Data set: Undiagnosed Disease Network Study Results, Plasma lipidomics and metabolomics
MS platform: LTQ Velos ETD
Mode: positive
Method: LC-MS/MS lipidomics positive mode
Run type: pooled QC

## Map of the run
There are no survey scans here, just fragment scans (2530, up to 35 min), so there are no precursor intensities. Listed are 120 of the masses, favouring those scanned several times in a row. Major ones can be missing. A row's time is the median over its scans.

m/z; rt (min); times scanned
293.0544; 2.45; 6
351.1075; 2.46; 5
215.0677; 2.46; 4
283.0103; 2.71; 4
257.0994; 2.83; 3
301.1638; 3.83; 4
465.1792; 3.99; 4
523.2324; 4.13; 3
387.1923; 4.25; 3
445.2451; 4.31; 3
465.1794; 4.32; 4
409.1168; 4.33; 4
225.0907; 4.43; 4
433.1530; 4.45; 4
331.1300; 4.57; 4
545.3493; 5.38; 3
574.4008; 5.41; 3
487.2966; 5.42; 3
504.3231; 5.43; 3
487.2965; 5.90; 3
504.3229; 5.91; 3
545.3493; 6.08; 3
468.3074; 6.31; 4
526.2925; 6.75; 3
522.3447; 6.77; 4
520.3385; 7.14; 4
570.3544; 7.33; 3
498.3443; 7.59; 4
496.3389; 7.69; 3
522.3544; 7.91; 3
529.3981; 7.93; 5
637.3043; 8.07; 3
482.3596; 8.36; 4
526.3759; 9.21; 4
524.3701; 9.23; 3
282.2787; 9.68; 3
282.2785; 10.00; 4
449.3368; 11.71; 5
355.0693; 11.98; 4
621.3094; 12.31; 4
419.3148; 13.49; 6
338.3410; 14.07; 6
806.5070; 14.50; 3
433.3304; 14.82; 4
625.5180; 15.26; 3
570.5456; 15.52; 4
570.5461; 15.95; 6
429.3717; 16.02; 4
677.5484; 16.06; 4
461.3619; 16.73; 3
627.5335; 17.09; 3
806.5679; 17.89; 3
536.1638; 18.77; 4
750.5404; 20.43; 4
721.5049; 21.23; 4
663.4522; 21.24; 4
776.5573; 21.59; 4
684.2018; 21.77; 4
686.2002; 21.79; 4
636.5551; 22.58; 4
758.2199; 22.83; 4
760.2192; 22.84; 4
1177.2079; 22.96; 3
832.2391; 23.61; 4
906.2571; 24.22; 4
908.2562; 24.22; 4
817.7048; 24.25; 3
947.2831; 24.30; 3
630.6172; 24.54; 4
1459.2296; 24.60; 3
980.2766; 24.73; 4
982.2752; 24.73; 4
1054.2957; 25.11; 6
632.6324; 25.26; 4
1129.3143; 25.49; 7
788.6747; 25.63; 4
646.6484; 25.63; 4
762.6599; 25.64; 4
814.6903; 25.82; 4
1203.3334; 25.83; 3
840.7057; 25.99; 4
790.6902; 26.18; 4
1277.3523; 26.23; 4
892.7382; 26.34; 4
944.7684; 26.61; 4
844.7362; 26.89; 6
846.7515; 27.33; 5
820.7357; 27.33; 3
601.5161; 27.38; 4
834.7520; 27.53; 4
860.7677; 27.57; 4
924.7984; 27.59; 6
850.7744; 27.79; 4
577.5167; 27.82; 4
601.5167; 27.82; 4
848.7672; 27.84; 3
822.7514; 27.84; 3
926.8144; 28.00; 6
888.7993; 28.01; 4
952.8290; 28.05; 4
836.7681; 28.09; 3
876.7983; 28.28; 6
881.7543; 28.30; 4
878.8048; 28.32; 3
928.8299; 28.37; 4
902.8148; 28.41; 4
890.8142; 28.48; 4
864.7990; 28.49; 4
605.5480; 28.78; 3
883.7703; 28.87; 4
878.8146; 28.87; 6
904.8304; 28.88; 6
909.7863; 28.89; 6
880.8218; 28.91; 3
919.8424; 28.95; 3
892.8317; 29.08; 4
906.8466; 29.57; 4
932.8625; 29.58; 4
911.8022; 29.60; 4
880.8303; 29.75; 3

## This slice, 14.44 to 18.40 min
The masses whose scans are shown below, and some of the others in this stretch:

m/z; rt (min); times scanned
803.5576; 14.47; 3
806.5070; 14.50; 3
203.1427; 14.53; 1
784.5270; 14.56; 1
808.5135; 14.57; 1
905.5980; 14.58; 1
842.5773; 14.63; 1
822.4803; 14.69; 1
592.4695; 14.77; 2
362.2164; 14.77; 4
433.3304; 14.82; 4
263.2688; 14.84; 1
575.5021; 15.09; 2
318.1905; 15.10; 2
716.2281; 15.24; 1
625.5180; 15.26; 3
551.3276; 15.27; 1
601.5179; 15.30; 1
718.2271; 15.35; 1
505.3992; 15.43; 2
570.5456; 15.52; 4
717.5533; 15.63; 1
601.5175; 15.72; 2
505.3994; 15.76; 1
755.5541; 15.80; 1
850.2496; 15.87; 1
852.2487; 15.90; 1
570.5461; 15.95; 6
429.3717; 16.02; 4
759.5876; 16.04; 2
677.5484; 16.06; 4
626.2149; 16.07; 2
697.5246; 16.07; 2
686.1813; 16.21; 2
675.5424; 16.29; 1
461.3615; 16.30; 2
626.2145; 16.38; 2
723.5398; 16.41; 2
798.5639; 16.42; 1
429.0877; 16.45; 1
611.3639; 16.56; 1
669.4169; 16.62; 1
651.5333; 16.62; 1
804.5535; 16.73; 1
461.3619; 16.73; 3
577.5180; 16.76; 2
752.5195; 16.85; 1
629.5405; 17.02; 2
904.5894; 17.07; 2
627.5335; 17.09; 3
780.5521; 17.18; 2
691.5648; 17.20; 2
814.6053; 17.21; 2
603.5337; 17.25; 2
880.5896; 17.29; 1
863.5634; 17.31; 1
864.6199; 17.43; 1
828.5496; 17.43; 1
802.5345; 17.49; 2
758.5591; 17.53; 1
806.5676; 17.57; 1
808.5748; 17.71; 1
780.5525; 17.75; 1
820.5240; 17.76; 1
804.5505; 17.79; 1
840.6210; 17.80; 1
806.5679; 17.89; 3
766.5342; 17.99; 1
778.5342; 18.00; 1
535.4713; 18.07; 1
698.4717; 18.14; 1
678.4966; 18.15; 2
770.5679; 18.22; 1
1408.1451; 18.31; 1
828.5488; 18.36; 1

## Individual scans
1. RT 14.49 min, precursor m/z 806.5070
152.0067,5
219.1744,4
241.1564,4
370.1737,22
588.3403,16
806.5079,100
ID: Tentatively CC(C)Cc1cc(Cn2c(=O)n(Cc3cc(CC(C)C)c(O)c(C(C)(C)C)c3)c(=O)n(Cc3cc(CC(C)C)c(O)c(C(C)(C)C)c3)c2=O)cc(C(C)(C)C)c1O or a related isomer (C48H69N3O6, [M+Na]+). Class: Benzene and substituted derivatives.
Fragment ions: 806.5079 C48H69N3NaO6+ precursor; 370.1737 C18H25N3NaO4+; 241.1564 C15H22NaO+; 219.1744 C15H23O+; 152.0067 C3H3N3NaO3+

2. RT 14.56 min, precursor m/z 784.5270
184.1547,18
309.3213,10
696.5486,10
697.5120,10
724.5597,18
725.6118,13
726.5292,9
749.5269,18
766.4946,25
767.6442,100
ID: Elutes with scan 1, and the two masses fit one molecule, C48H69N3O6, as [M+Na]+ there and [M+H]+ here. From this scan alone: Tentative composition C46H75NO7P+. A better scan would help confirm this.

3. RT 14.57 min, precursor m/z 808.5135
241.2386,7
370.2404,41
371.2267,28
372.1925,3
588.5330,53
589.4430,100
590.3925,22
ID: Tentative composition C48H69N3NaO6+. The selected precursor is its M+2 isotope peak.

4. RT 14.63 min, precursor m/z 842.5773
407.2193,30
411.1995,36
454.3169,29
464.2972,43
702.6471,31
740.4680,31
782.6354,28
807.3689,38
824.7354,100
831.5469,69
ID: Tentative composition C50H76N5O6+. Another ion of the same compound would help confirm this.

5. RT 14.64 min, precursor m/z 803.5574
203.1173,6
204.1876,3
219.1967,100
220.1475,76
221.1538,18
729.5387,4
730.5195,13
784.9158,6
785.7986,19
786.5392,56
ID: Tentative composition C48H73N4O6+. The selected precursor is its M+2 isotope peak.

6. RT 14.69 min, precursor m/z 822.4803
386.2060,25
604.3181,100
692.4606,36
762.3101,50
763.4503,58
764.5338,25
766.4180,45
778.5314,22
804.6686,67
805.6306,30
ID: Tentative composition C48H69KN3O6+. Another ion of the same compound would help confirm this.

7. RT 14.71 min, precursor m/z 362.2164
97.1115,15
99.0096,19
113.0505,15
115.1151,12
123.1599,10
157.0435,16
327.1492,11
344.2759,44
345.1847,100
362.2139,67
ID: Composition C17H32NO7+; not identified further. A better scan would help confirm this.

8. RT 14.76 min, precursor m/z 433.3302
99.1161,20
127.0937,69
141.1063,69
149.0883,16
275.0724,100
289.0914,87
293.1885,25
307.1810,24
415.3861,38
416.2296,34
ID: Tentative composition C27H45O4+. Much of the strong signal is not assigned to this ion.

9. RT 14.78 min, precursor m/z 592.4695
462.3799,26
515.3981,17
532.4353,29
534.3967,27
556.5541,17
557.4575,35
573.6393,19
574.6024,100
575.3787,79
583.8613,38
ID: Composition C32H67NO6P+; not identified further. A better scan would help confirm this.

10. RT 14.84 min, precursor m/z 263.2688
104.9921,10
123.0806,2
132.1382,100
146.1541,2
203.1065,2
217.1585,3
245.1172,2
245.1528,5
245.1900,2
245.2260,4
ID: Tentative composition C14H35N2O2+.
Fragment ions: 132.1382 C7H18NO+

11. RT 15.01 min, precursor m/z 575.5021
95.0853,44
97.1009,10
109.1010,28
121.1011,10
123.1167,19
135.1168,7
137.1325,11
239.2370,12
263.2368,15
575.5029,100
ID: Composition C37H67O4+; not identified further. Class: Glycerolipids.
Fragment ions: 575.5029 C37H67O4+ precursor; 263.2368 C18H31O+; 239.2370 C16H31O+; 137.1325 C10H17+; 135.1168 C10H15+; 123.1167 C9H15+; 121.1011 C9H13+; 109.1010 C8H13+; 97.1009 C7H13+; 95.0853 C7H11+

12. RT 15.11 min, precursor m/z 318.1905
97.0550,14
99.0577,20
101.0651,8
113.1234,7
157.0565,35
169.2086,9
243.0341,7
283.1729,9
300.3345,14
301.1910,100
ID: Composition C15H28NO6+; not identified further. A better scan would help confirm this.

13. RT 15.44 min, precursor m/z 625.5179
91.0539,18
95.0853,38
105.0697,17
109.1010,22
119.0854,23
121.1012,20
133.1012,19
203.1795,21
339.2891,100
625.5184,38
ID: C41H69O4+; most likely C41H70O5 as [M+H-H2O]+. No structure assigned. Class: Glycerolipids.
Fragment ions: 625.5184 C41H69O4+ precursor; 339.2891 C21H39O3+; 203.1795 C15H23+; 133.1012 C10H13+; 121.1012 C9H13+; 119.0854 C9H11+; 109.1010 C8H13+; 105.0697 C8H9+; 95.0853 C7H11+; 91.0539 C7H7+

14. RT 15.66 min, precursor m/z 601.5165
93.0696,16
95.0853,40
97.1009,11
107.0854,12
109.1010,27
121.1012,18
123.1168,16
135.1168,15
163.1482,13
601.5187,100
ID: C39H69O4+; most likely C39H70O5 as [M+H-H2O]+. No structure assigned. Class: Glycerolipids.
Fragment ions: 601.5187 C39H69O4+ precursor; 163.1482 C12H19+; 135.1168 C10H15+; 123.1168 C9H15+; 121.1012 C9H13+; 109.1010 C8H13+; 107.0854 C8H11+; 97.1009 C7H13+; 95.0853 C7H11+; 93.0696 C7H9+

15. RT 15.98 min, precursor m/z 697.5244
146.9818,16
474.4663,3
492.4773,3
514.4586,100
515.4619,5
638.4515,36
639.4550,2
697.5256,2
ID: Lipid SM 32:1;O2 (C37H75N2O6P, [M+Na]+); chains and positions are not fixed.
Fragment ions: 697.5256 C37H75N2NaO6P+ precursor; 638.4515 C34H66NNaO6P+ (C3H9N lost); 514.4586 C32H61NNaO2+; 146.9818 C2H5NaO4P+

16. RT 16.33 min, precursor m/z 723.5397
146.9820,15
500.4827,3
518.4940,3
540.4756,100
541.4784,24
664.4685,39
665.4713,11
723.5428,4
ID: Lipid SM 34:2;O2 (C39H77N2O6P, [M+Na]+); chains and positions are not fixed.
Fragment ions: 723.5428 C39H77N2NaO6P+ precursor; 664.4685 C36H68NNaO6P+ (C3H9N lost); 146.9820 C2H5NaO4P+

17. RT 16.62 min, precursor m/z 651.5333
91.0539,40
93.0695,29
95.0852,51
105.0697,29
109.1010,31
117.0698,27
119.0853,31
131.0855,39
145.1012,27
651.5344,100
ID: C43H71O4+; most likely C43H72O5 as [M+H-H2O]+. No structure assigned. Class: Glycerolipids.
Fragment ions: 651.5344 C43H71O4+ precursor; 145.1012 C11H13+; 131.0855 C10H11+; 119.0853 C9H11+; 117.0698 C9H9+; 109.1010 C8H13+; 105.0697 C8H9+; 95.0852 C7H11+; 93.0695 C7H9+; 91.0539 C7H7+

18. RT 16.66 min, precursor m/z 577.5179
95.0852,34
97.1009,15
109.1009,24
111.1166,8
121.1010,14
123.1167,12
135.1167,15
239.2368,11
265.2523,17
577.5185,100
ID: Composition C37H69O4+; not identified further. Class: Glycerolipids.
Fragment ions: 577.5185 C37H69O4+ precursor; 265.2523 C18H33O+; 239.2368 C16H31O+; 135.1167 C10H15+; 123.1167 C9H15+; 121.1010 C9H13+; 111.1166 C8H15+; 109.1009 C8H13+; 97.1009 C7H13+; 95.0852 C7H11+

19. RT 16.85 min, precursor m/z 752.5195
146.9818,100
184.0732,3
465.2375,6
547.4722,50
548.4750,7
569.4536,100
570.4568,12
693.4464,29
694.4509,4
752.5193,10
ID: C40H76NNaO8P+; most likely C40H76NO8P as [M+Na]+. No structure assigned. Class: Glycerophospholipids.
Fragment ions: 752.5193 C40H76NNaO8P+ precursor; 693.4464 C37H67NaO8P+ (C3H9N lost); 547.4722 C35H63O4+; 465.2375 C23H39NaO6P+; 146.9818 C2H5NaO4P+

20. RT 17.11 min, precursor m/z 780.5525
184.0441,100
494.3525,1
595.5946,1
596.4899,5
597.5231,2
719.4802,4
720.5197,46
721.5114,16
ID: Tentative composition C44H79NO8P+.

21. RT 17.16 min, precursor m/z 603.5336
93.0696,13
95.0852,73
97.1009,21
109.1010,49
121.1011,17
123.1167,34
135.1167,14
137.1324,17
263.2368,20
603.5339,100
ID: C39H71O4+; most likely C39H72O5 as [M+H-H2O]+. No structure assigned. Class: Glycerolipids.
Fragment ions: 603.5339 C39H71O4+ precursor; 263.2368 C18H31O+; 137.1324 C10H17+; 135.1167 C10H15+; 123.1167 C9H15+; 121.1011 C9H13+; 109.1010 C8H13+; 97.1009 C7H13+; 95.0852 C7H11+; 93.0696 C7H9+

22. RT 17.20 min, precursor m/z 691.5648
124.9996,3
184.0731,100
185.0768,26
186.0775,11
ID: Likely inorganic or metal-containing ion. A better scan would help confirm this.

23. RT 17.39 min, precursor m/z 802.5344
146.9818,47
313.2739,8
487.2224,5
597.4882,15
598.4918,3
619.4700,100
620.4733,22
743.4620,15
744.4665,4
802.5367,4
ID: C44H78NNaO8P+; most likely C44H78NO8P as [M+Na]+. No structure assigned. Class: Glycerophospholipids.
Fragment ions: 802.5367 C44H78NNaO8P+ precursor; 743.4620 C41H69NaO8P+ (C3H9N lost); 597.4882 C39H65O4+; 487.2224 C25H37NaO6P+; 313.2739 C19H37O3+; 146.9818 C2H5NaO4P+

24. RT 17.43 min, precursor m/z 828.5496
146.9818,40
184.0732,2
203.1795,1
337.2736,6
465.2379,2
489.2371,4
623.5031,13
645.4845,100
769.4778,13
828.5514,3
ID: C46H80NNaO8P+; most likely C46H80NO8P as [M+Na]+. No structure assigned. Class: Glycerophospholipids.
Fragment ions: 828.5514 C46H80NNaO8P+ precursor; 769.4778 C43H71NaO8P+ (C3H9N lost); 623.5031 C41H67O4+; 489.2371 C25H39NaO6P+; 337.2736 C21H37O3+; 146.9818 C2H5NaO4P+

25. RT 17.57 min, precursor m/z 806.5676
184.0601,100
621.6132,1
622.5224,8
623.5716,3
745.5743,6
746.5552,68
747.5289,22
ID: C46H81NO8P+; most likely C46H80NO8P as [M+H]+. No structure assigned. Class: Glycerophospholipids. A better scan would help confirm this.
Fragment ions: 747.5289 C44H76O7P+ (C2H5NO lost); 184.0601 C8H10NO4+

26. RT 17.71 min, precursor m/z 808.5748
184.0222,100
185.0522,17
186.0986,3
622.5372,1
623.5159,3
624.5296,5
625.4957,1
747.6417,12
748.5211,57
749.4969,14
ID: Tentative composition C46H81NO8P+. The selected precursor is its M+2 isotope peak.

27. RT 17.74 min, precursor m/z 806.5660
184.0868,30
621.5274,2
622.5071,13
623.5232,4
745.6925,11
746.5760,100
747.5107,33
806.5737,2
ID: Tentative composition C46H81NO8P+. A better scan would help confirm this.

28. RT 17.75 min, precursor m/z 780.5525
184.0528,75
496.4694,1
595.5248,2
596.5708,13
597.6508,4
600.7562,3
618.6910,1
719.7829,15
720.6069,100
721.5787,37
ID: Tentative composition C44H79NO8P+.

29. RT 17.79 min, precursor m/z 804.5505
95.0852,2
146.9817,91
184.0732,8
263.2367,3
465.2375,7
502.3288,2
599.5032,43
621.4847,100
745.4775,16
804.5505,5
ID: C44H80NNaO8P+; most likely C44H80NO8P as [M+Na]+. No structure assigned. Class: Glycerophospholipids.
Fragment ions: 804.5505 C44H80NNaO8P+ precursor; 745.4775 C41H71NaO8P+ (C3H9N lost); 599.5032 C39H67O4+; 465.2375 C23H39NaO6P+; 146.9817 C2H5NaO4P+

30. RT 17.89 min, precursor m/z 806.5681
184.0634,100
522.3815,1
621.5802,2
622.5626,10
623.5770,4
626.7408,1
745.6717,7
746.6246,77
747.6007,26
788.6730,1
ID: Tentative composition C46H81NO8P+. A better scan would help confirm this.

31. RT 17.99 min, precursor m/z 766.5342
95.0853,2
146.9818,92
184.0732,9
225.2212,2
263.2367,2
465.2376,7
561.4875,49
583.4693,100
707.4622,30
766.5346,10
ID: C41H78NNaO8P+; most likely C41H78NO8P as [M+Na]+. No structure assigned. Class: Glycerophospholipids.
Fragment ions: 766.5346 C41H78NNaO8P+ precursor; 707.4622 C38H69NaO8P+ (C3H9N lost); 561.4875 C36H65O4+; 465.2376 C23H39NaO6P+; 146.9818 C2H5NaO4P+

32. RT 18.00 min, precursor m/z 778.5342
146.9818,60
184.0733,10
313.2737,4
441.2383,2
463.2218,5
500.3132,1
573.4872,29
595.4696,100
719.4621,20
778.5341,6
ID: Tentative composition C42H78NNaO8P+. Class: Glycerophospholipids.
Fragment ions: 778.5341 C42H78NNaO8P+ precursor; 719.4621 C39H69NaO8P+ (C3H9N lost); 573.4872 C37H65O4+; 463.2218 C23H37NaO6P+; 146.9818 C2H5NaO4P+

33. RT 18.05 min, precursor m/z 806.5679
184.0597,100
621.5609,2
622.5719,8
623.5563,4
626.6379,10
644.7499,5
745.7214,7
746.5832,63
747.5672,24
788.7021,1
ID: C46H81NO8P+; most likely C46H80NO8P as [M+H]+. No structure assigned. Class: Glycerophospholipids.
Fragment ions: 747.5672 C45H80O6P+ (CHNO2 lost); 184.0597 C8H10NO4+

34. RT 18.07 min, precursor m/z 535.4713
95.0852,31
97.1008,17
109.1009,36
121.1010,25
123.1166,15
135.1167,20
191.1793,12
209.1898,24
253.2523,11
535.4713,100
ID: Composition C34H63O4+; not identified further. Class: Glycerolipids.
Fragment ions: 535.4713 C34H63O4+ precursor; 253.2523 C17H33O+; 209.1898 C14H25O+; 191.1793 C14H23+; 135.1167 C10H15+; 123.1166 C9H15+; 121.1010 C9H13+; 109.1009 C8H13+; 97.1008 C7H13+; 95.0852 C7H11+

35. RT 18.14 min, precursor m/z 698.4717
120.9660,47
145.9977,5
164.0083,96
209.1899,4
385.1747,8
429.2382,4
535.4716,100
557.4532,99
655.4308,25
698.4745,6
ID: C36H70NNaO8P+; most likely C36H70NO8P as [M+Na]+. No structure assigned. Class: Glycerophospholipids.
Fragment ions: 698.4745 C36H70NNaO8P+ precursor; 655.4308 C34H65NaO8P+ (C2H5N lost); 557.4532 C34H62NaO4+; 535.4716 C34H63O4+; 385.1747 C17H31NaO6P+; 164.0083 C2H8NNaO4P+; 145.9977 C2H6NNaO3P+

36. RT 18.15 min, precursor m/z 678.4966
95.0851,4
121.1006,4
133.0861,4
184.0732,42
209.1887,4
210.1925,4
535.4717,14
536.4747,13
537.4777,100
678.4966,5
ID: Tentative composition C36H71NO8P+. The selected precursor is its M+2 isotope peak.

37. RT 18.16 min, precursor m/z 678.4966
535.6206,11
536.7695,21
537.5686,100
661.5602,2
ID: Likely inorganic or metal-containing ion.

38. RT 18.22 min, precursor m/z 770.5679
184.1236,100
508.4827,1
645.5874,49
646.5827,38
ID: Tentative composition C43H81NO8P+. Class: Glycerophospholipids.
Fragment ions: 184.1236 C14H16+•

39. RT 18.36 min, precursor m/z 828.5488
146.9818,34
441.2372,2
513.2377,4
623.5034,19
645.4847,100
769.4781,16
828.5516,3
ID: C46H80NNaO8P+; most likely C46H80NO8P as [M+Na]+. No structure assigned. Class: Glycerophospholipids.
Fragment ions: 828.5516 C46H80NNaO8P+ precursor; 769.4781 C43H71NaO8P+ (C3H9N lost); 623.5034 C41H67O4+; 513.2377 C27H39NaO6P+; 146.9818 C2H5NaO4P+

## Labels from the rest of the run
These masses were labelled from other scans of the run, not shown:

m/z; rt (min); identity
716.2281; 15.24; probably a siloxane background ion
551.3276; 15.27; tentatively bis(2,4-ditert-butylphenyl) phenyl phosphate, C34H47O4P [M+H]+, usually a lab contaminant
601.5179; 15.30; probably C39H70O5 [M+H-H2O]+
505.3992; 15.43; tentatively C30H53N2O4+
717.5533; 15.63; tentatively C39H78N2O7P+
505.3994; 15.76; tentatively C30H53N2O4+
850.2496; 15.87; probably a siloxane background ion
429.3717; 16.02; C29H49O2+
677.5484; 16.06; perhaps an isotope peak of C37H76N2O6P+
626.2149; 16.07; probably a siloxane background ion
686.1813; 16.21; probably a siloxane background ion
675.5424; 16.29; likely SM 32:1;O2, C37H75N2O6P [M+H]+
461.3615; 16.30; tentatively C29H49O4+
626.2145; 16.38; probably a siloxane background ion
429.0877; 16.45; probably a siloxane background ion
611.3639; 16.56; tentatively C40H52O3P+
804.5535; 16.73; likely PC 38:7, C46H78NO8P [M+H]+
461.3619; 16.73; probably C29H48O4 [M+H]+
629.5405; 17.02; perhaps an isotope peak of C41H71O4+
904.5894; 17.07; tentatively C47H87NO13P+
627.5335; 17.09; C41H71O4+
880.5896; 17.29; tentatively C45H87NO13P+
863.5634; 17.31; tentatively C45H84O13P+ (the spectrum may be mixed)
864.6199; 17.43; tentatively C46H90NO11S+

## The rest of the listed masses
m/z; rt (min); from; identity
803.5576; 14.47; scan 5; perhaps an isotope peak of C48H73N4O6+
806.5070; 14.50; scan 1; tentatively CC(C)Cc1cc(Cn2c(=O)n(Cc3cc(CC(C)C)c(O)c(C(C)(C)C)c3)c(=O)n(Cc3cc(CC(C)C)c(O)c(C(C)(C)C)c3)c2=O)cc(C(C)(C)C)c1O or an isomer, C48H69N3O6 [M+Na]+, usually a lab contaminant
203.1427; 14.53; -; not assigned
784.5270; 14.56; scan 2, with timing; tentatively C46H75NO7P+, though it may just be [M+H]+ of the molecule that gives 806.5070 (C48H69N3O6), usually a lab contaminant
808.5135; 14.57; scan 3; perhaps an isotope peak of C48H69N3NaO6+
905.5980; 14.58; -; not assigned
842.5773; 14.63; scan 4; tentatively C50H76N5O6+
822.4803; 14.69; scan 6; tentatively C48H69KN3O6+
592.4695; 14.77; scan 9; probably C32H67NO6P+
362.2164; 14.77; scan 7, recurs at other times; probably C17H32NO7+ (perhaps background, or a peak's tail)
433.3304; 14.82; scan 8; tentatively C27H45O4+ (the spectrum may be mixed)
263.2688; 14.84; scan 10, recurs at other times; tentatively C14H35N2O2+ (perhaps background, or a peak's tail)
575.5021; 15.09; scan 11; C37H67O4+
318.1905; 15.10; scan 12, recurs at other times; probably C15H28NO6+ (perhaps background, or a peak's tail)
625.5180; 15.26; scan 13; probably C41H70O5 [M+H-H2O]+
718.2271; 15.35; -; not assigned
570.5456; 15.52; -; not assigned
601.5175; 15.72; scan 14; probably C39H70O5 [M+H-H2O]+
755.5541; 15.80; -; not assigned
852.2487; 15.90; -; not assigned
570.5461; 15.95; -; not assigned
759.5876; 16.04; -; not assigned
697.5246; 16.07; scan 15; SM 32:1;O2, C37H75N2O6P [M+Na]+
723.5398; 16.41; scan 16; SM 34:2;O2, C39H77N2O6P [M+Na]+
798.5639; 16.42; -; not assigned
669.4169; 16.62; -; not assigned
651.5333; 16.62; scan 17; probably C43H72O5 [M+H-H2O]+
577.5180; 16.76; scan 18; C37H69O4+
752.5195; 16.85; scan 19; probably C40H76NO8P [M+Na]+
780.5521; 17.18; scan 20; tentatively C44H79NO8P+
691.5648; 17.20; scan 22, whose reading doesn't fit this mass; not assigned
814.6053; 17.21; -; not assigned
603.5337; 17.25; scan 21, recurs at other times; probably C39H72O5 [M+H-H2O]+ (perhaps background, or a peak's tail)
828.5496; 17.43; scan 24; probably C46H80NO8P [M+Na]+
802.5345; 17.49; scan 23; probably C44H78NO8P [M+Na]+
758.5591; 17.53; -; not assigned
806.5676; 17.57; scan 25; probably C46H80NO8P [M+H]+
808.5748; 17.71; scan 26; perhaps an isotope peak of C46H81NO8P+
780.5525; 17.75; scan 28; tentatively C44H79NO8P+
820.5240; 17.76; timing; probably [M+K]+ of the molecule that gives 804.5505 (C44H80NO8P)
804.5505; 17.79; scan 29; probably C44H80NO8P [M+Na]+
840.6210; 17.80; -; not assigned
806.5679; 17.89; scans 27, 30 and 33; probably C46H80NO8P [M+H]+
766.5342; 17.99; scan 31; probably C41H78NO8P [M+Na]+
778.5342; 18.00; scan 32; tentatively C42H78NNaO8P+
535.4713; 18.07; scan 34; C34H63O4+
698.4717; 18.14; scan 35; probably C36H70NO8P [M+Na]+
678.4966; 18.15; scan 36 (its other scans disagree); perhaps an isotope peak of C36H71NO8P+
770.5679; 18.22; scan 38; tentatively C43H81NO8P+
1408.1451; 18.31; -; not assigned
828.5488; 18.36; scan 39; probably C46H80NO8P [M+Na]+

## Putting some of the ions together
- At 17.79 min, 2 masses probably come from one molecule, C44H80NO8P: 804.5505 [M+Na]+ and 820.5240 [M+K]+.